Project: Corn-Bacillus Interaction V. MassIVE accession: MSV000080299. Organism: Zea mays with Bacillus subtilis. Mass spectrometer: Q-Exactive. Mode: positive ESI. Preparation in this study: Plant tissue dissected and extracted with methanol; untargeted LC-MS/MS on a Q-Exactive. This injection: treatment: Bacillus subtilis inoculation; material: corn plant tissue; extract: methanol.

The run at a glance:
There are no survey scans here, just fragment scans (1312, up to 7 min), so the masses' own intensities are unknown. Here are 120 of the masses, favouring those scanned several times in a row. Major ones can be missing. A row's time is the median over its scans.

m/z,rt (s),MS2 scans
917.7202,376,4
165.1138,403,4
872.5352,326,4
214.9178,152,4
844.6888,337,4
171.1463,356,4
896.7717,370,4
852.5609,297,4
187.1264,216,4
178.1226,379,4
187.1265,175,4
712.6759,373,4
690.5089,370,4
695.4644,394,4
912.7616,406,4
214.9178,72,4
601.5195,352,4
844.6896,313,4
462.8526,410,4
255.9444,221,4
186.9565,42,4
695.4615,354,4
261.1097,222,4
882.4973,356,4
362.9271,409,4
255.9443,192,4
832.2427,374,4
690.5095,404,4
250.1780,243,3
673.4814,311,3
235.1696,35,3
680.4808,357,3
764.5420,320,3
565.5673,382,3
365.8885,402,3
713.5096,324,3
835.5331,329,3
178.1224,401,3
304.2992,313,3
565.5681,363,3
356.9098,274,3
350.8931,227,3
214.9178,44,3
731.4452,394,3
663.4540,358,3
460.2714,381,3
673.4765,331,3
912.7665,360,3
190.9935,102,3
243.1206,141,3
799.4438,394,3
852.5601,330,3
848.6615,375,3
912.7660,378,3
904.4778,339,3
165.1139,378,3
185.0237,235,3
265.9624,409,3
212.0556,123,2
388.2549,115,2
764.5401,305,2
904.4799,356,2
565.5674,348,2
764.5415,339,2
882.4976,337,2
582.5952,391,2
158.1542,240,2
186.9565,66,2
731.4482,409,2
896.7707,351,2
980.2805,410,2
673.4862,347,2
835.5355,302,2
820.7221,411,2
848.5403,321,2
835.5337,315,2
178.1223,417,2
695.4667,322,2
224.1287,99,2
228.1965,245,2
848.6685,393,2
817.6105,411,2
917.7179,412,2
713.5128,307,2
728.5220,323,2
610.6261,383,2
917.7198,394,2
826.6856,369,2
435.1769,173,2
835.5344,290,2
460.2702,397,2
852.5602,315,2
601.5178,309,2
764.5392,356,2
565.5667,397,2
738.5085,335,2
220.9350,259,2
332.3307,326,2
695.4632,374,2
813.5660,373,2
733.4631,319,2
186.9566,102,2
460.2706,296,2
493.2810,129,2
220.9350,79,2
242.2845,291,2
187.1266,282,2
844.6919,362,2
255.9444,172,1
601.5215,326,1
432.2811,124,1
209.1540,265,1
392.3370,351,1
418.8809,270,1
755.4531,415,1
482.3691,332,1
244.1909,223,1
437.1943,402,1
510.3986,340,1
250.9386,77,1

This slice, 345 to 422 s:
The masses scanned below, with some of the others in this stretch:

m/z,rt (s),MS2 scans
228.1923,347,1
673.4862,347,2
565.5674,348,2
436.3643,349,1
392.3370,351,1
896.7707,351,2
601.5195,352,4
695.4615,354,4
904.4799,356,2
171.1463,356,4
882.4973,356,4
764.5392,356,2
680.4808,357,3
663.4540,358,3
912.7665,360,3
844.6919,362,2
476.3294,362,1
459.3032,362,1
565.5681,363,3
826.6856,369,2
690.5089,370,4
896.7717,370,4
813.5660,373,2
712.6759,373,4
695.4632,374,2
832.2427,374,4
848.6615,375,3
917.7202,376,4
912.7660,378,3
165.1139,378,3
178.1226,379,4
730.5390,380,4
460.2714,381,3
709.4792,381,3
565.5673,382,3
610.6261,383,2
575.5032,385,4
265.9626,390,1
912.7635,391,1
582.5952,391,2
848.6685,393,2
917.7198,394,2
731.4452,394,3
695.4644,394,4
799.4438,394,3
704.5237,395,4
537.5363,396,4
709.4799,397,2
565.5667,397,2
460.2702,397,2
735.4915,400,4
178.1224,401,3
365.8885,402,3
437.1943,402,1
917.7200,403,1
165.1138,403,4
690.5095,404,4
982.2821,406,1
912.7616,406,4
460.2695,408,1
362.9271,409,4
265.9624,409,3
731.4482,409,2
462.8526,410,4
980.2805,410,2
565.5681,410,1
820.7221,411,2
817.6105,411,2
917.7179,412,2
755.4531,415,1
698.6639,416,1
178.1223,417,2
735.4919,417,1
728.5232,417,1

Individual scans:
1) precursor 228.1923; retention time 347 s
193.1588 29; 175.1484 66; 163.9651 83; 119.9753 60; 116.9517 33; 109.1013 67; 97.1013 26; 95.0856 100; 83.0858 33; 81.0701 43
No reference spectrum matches. Formula: undetermined.

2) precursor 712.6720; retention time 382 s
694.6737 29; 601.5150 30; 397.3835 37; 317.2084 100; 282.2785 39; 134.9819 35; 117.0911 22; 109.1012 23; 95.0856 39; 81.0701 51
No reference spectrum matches. Formula candidates: C46H86N3O2+ 0.33. Low-mass fragments fit 109.1012 C8H13+, 95.0856 C7H11+, 81.0701 C6H9+.

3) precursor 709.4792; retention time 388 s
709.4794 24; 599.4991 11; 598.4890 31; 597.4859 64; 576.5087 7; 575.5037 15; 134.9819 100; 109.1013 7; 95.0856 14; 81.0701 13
C38H71NaO8P+; most likely C38H71O8P as [M+Na]+. No structure assigned. Confidence 0.98. Likely class: Glycerophospholipids.
Ranked candidates for C38H71O8P [M+Na]+: CCCCCC=CCC=CCCCCCCCC(=O)OC(COC(=O)CCCCCCCCCCCCCCC)COP(=O)(O)OC (0.21); CCCC=CCC=CCCCCCCCC(=O)OC(COC(=O)CCCCCCCCCCCCCCCCC)COP(=O)(O)OC (0.04); CCCCCC=CCC=CCCCCCCCCCC(=O)OC(COC(=O)CCCCCCCCCCCCC)COP(=O)(O)OC (0.03); CCCCCCC=CCC=CCCCCCCCC(=O)OC(COC(=O)CCCCCCCCCCCCCC)COP(=O)(O)OC (0.03); none of these (0.69)
Annotated peaks: 81.0701 C6H9+; 95.0856 C7H11+; 109.1013 C8H13+; 134.9819 CH5NaO4P+; 599.4991 C37H68NaO4+; 709.4794 C38H71NaO8P+ (precursor)

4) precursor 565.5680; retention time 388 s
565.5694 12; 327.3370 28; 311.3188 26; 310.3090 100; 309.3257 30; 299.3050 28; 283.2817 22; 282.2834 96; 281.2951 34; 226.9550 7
Likely N-[2-(hexadecanoylamino)ethyl]octadecanamide, CCCCCCCCCCCCCCCCCC(=O)NCCNC(=O)CCCCCCCCCCCCCCC or a close isomer (C36H72N2O2, [M+H]+). Confidence 0.73. Likely class: Fatty Acyls.
Annotated peaks: 281.2951 C18H37N2+; 299.3050 C18H39N2O+; 309.3257 C20H41N2+; 310.3090 C20H40NO+; 327.3370 C20H43N2O+; 565.5694 C36H73N2O2+ (precursor)

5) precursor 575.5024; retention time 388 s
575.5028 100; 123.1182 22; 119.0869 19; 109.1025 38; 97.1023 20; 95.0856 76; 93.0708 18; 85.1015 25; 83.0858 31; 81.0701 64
Best ion formula, uncertain: C37H67O4+. The call may need more than this one scan. Confidence 0.53.
Annotated peaks: 81.0701 C6H9+; 83.0858 C6H11+; 85.1015 C6H13+; 93.0708 C7H9+; 95.0856 C7H11+; 575.5028 C37H67O4+ (precursor)

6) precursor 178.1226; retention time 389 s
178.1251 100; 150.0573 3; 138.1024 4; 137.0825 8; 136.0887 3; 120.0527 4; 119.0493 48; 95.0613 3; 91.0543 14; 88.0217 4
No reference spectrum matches. Formula candidates: C11H16NO+ 0.45. Precursor loses C3H9N to 119.0493. Low-mass fragments fit 138.1024 C7H12N3+, 91.0543 C7H7+. Often a marker: 91.0543 (benzyl or tropylium); isomers are possible.

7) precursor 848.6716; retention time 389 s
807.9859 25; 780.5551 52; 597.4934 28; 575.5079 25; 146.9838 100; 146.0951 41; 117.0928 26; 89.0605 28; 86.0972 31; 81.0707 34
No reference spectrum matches. Formula: undetermined. Low-mass fragments fit 89.0605 C4H9O2+, 86.0972 C5H12N+, 81.0707 C6H9+. Often a marker: 89.0605 (polyethylene glycol unit), 86.0972 (leucine or isoleucine immonium); isomers are possible.

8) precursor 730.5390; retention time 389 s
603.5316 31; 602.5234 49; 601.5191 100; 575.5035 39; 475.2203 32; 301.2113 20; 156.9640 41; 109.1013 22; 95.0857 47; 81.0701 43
Composition C40H77NO8P+; not identified further. Confidence 0.93. Likely class: Glycerophospholipids. This scan alone may not settle the call.
Annotated peaks: 81.0701 C6H9+; 95.0857 C7H11+; 109.1013 C8H13+; 575.5035 C37H67O4+; 601.5191 C39H69O4+; 603.5316 C39H71O4+

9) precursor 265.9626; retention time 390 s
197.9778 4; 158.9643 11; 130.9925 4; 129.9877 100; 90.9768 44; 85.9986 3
Likely inorganic or metal-containing ion. Confidence 0.80.

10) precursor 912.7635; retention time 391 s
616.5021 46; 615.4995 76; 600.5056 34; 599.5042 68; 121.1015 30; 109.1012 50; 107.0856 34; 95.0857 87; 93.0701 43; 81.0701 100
Best ion formula, uncertain: C57H102NO7+.
Annotated peaks: 81.0701 C6H9+; 93.0701 C7H9+; 95.0857 C7H11+; 107.0856 C8H11+; 109.1012 C8H13+; 121.1015 C9H13+; 599.5042 C39H67O4+; 615.4995 C39H67O5+

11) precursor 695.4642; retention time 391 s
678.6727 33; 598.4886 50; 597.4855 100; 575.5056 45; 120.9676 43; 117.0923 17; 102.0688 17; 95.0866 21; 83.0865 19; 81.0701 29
C37H69NaO8P+; most likely C37H69O8P as [M+Na]+. No structure assigned.

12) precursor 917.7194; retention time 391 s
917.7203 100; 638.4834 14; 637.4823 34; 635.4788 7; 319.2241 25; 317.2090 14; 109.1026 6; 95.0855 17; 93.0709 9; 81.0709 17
Best ion formula, uncertain: C57H98NaO7+.
Annotated peaks: 81.0709 C6H9+; 93.0709 C7H9+; 95.0855 C7H11+; 317.2090 C18H30NaO3+; 319.2241 C18H32NaO3+; 917.7203 C57H98NaO7+ (precursor)

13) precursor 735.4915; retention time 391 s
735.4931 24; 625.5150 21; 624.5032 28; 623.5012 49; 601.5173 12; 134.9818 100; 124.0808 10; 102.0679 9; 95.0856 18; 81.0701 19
Best ion formula, uncertain: C40H73NaO8P+. Another ion of the same compound would help confirm this. Confidence 0.80.
Annotated peaks: 81.0701 C6H9+; 95.0856 C7H11+; 134.9818 CH5NaO4P+; 625.5150 C39H70NaO4+; 735.4931 C40H73NaO8P+ (precursor)

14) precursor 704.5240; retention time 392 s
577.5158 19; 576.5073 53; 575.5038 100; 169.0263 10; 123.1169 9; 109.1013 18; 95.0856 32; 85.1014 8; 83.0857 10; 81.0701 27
Tentatively CCCCCC=CCC=CCCCCCCCC(=O)OC(COC(=O)CCCCCCCCCCCCCCC)COP(=O)(O)OC or a related isomer (C38H71O8P, [M+NH4]+). Confidence 0.53. Likely class: Glycerophospholipids.
Annotated peaks: 81.0701 C6H9+; 83.0857 C6H11+; 85.1014 C6H13+; 95.0856 C7H11+; 109.1013 C8H13+; 123.1169 C9H15+; 169.0263 C4H10O5P+; 575.5038 C37H67O4+

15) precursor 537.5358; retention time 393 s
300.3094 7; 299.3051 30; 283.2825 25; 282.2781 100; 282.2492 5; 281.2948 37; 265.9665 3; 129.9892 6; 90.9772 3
Tentatively N-[2-(hexadecanoylamino)ethyl]hexadecanamide, CCCCCCCCCCCCCCCC(=O)NCCNC(=O)CCCCCCCCCCCCCCC or a related isomer (C34H68N2O2, [M+H]+). Confidence 0.68. Likely class: Fatty Acyls.
Annotated peaks: 281.2948 C18H37N2+; 282.2781 C18H36NO+; 299.3051 C18H39N2O+

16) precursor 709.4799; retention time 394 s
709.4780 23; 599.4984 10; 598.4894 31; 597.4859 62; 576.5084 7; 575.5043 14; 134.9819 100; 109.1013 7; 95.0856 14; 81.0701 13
C38H71NaO8P+; most likely C38H71O8P as [M+Na]+. No structure assigned. Confidence 0.98. Likely class: Glycerophospholipids.
Ranked candidates for C38H71O8P [M+Na]+: CCCCCC=CCC=CCCCCCCCC(=O)OC(COC(=O)CCCCCCCCCCCCCCC)COP(=O)(O)OC (0.21); CCCC=CCC=CCCCCCCCC(=O)OC(COC(=O)CCCCCCCCCCCCCCCCC)COP(=O)(O)OC (0.04); CCCCCC=CCC=CCCCCCCCCCC(=O)OC(COC(=O)CCCCCCCCCCCCC)COP(=O)(O)OC (0.03); CCCCCCC=CCC=CCCCCCCCC(=O)OC(COC(=O)CCCCCCCCCCCCCC)COP(=O)(O)OC (0.03); none of these (0.69)
Annotated peaks: 81.0701 C6H9+; 95.0856 C7H11+; 109.1013 C8H13+; 134.9819 CH5NaO4P+; 599.4984 C37H68NaO4+; 709.4780 C38H71NaO8P+ (precursor)

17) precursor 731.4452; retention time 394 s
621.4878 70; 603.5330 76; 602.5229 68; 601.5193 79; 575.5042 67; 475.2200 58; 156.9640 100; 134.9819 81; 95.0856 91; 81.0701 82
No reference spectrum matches. Formula: undetermined. Low-mass fragments fit 95.0856 C7H11+, 81.0701 C6H9+.

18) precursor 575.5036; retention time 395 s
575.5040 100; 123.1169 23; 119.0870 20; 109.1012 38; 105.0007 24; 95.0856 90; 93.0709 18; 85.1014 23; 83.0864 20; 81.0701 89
Best ion formula, uncertain: C37H67O4+. The call may need more than this one scan. Confidence 0.73.
Annotated peaks: 81.0701 C6H9+; 83.0864 C6H11+; 85.1014 C6H13+; 93.0709 C7H9+; 95.0856 C7H11+; 109.1012 C8H13+; 123.1169 C9H15+; 575.5040 C37H67O4+ (precursor)

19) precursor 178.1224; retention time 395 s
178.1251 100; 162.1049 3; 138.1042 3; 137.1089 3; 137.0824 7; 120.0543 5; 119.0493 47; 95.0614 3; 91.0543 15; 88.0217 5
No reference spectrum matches. Formula candidates: C11H16NO+ 0.53. The first would be C11H15NO as [M+H]+. Assuming C11H16NO+: peaks explained: 119.0493 C8H7O+, 91.0543 C7H7+. Precursor loses C3H9N to 119.0493.

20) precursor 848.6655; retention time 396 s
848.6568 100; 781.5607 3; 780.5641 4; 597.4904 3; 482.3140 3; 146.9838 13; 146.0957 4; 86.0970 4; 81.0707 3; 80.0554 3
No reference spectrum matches. Formula: undetermined. Low-mass fragments fit 146.0957 C10H12N+, 86.0970 C5H12N+, 81.0707 C6H9+.

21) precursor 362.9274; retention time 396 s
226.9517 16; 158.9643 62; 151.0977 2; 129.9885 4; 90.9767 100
Likely salt cluster ion. Confidence 0.94.

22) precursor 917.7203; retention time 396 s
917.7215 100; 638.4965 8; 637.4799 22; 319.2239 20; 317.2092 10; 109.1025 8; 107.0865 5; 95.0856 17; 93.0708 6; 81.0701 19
Best ion formula, uncertain: C57H98NaO7+.
Annotated peaks: 81.0701 C6H9+; 93.0708 C7H9+; 95.0856 C7H11+; 107.0865 C8H11+; 317.2092 C18H30NaO3+; 319.2239 C18H32NaO3+; 917.7215 C57H98NaO7+ (precursor)

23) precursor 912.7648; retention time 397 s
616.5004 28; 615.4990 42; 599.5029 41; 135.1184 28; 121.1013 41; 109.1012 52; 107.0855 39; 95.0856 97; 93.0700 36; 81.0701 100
Best ion formula, uncertain: C57H102NO7+.
Annotated peaks: 81.0701 C6H9+; 93.0700 C7H9+; 95.0856 C7H11+; 107.0855 C8H11+; 109.1012 C8H13+; 121.1013 C9H13+; 599.5029 C39H67O4+; 615.4990 C39H67O5+

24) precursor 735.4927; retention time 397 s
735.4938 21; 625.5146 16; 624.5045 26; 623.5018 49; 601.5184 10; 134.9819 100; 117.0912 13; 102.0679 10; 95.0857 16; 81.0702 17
Best ion formula, uncertain: C40H73NaO8P+. Another ion of the same compound would help confirm this. Confidence 0.88.
Annotated peaks: 81.0702 C6H9+; 95.0857 C7H11+; 117.0912 C6H13O2+; 134.9819 CH5NaO4P+; 625.5146 C39H70NaO4+; 735.4938 C40H73NaO8P+ (precursor)

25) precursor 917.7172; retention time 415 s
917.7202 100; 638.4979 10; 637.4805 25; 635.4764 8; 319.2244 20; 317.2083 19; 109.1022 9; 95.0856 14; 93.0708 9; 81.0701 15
Best ion formula, uncertain: C57H98NaO7+.
Annotated peaks: 81.0701 C6H9+; 93.0708 C7H9+; 95.0856 C7H11+; 109.1022 C8H13+; 317.2083 C18H30NaO3+; 319.2244 C18H32NaO3+; 917.7202 C57H98NaO7+ (precursor)

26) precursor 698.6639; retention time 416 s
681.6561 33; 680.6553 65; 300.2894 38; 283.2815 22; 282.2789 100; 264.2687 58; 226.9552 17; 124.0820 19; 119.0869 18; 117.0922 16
Probably Cer 43:0;O4, C43H87NO5, as [M+H]+. Confidence 0.75.
Annotated peaks: 264.2687 C18H34N+; 282.2789 C18H36NO+; 300.2894 C18H38NO2+; 680.6553 C43H86NO4+ loss of H2O

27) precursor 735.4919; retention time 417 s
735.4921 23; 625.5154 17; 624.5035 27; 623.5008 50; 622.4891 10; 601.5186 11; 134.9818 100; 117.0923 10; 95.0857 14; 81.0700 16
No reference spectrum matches. Formula: undetermined. Low-mass fragments fit 95.0857 C7H11+, 81.0700 C6H9+.

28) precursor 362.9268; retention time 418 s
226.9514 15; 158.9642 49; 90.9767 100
Likely salt cluster ion. Confidence 0.94.

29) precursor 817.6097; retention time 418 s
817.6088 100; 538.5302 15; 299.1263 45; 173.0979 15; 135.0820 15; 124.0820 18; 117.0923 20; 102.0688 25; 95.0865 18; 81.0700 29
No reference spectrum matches. Formula: undetermined. Low-mass fragments fit 95.0865 C7H11+, 81.0700 C6H9+.

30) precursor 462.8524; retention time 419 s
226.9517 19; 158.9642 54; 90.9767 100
Probably not a sample metabolite as such: salt cluster ion, C4H8O10Cl2Na6K+. Confidence 0.87.

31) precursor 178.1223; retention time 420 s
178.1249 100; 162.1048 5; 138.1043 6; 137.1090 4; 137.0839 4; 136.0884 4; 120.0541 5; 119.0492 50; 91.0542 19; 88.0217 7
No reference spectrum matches. Formula candidates: C11H16NO+ 0.65. The first would be C11H15NO as [M+H]+. Assuming C11H16NO+: fragment formulas: 119.0492 C8H7O+, 91.0542 C7H7+. Precursor loses C3H9N to 119.0492.

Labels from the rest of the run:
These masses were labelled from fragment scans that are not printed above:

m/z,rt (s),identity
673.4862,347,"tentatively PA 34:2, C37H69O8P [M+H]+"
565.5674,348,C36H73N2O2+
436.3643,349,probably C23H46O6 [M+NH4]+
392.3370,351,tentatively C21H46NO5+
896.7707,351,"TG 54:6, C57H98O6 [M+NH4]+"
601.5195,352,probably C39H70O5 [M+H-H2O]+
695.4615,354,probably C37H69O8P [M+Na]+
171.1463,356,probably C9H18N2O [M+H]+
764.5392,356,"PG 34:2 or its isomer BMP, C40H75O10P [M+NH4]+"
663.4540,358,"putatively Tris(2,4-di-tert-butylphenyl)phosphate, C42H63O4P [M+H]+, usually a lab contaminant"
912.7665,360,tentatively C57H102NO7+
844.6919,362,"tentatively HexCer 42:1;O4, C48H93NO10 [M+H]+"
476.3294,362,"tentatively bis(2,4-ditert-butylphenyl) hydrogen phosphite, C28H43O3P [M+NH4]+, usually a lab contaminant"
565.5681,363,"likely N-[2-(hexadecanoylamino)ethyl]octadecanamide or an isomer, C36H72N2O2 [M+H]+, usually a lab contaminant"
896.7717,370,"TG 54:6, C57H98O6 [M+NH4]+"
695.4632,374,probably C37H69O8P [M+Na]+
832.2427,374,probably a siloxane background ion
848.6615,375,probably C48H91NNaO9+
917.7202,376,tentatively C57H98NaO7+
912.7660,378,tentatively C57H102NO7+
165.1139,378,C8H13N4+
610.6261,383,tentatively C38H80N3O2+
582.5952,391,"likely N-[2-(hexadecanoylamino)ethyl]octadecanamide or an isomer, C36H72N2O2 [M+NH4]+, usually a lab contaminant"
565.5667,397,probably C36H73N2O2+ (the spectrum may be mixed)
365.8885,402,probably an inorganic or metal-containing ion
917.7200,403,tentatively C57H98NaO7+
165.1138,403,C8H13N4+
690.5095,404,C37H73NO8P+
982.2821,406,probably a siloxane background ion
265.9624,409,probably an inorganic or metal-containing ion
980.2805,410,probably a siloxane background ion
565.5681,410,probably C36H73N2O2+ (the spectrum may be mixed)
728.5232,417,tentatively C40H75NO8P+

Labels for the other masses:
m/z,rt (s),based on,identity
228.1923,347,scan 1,not assigned
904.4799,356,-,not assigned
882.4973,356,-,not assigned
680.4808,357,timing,"probably [M+NH4]+ of the molecule that gives 663.4540 (putatively Tris(2,4-di-tert-butylphenyl)phosphate), usually a lab contaminant"
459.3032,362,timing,"probably [M+H]+ of the molecule that gives 476.3294 (C28H43O3P), usually a lab contaminant"
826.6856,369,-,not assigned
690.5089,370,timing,probably [M+NH4]+ of the molecule that gives 695.4632 (C37H69O8P)
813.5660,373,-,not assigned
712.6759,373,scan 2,not assigned
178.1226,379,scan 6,not assigned
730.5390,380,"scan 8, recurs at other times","probably C40H77NO8P+ (perhaps background, or a peak's tail)"
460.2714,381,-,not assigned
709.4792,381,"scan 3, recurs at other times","probably C38H71O8P [M+Na]+ (perhaps background, or a peak's tail)"
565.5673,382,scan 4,"likely N-[2-(hexadecanoylamino)ethyl]octadecanamide or an isomer, C36H72N2O2 [M+H]+, usually a lab contaminant"
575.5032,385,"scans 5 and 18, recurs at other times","tentatively C37H67O4+ (perhaps background, or a peak's tail)"
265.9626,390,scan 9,probably an inorganic or metal-containing ion
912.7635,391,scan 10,tentatively C57H102NO7+
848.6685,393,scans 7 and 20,not assigned
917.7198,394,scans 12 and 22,tentatively C57H98NaO7+
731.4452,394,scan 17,not assigned
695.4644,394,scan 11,probably C37H69O8P [M+Na]+
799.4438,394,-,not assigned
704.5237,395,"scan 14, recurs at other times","tentatively CCCCCC=CCC=CCCCCCCCC(=O)OC(COC(=O)CCCCCCCCCCCCCCC)COP(=O)(O)OC or an isomer, C38H71O8P [M+NH4]+ (perhaps background, or a peak's tail)"
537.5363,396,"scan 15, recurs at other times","tentatively N-[2-(hexadecanoylamino)ethyl]hexadecanamide or an isomer, C34H68N2O2 [M+H]+, usually a lab contaminant (perhaps background, or a peak's tail)"
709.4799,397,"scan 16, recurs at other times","probably C38H71O8P [M+Na]+ (perhaps background, or a peak's tail)"
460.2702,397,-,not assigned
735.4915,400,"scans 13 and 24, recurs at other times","tentatively C40H73NaO8P+ (perhaps background, or a peak's tail)"
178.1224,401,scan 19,not assigned
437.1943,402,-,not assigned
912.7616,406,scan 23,tentatively C57H102NO7+
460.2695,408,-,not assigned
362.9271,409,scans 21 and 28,probably a salt cluster ion
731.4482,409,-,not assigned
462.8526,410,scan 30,probably a salt cluster ion
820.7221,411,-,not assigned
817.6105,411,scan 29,not assigned
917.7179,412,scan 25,tentatively C57H98NaO7+
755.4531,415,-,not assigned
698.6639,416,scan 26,"likely Cer 43:0;O4, C43H87NO5 [M+H]+"
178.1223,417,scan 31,not assigned
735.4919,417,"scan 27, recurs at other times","not assigned (perhaps background, or a peak's tail)"

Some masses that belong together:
- At 358 s, 2 masses probably come from one molecule, putatively Tris(2,4-di-tert-butylphenyl)phosphate (C42H63O4P), usually a lab contaminant: 663.4540 [M+H]+ and 680.4808 [M+NH4]+.
- At 362 s, 2 masses probably come from one molecule, tentatively bis(2,4-ditert-butylphenyl) hydrogen phosphite (C28H43O3P), usually a lab contaminant: 476.3294 [M+NH4]+ and 459.3032 [M+H]+.
- At 374 s, 2 masses probably come from one molecule, C37H69O8P: 695.4632 [M+Na]+ and 690.5089 [M+NH4]+.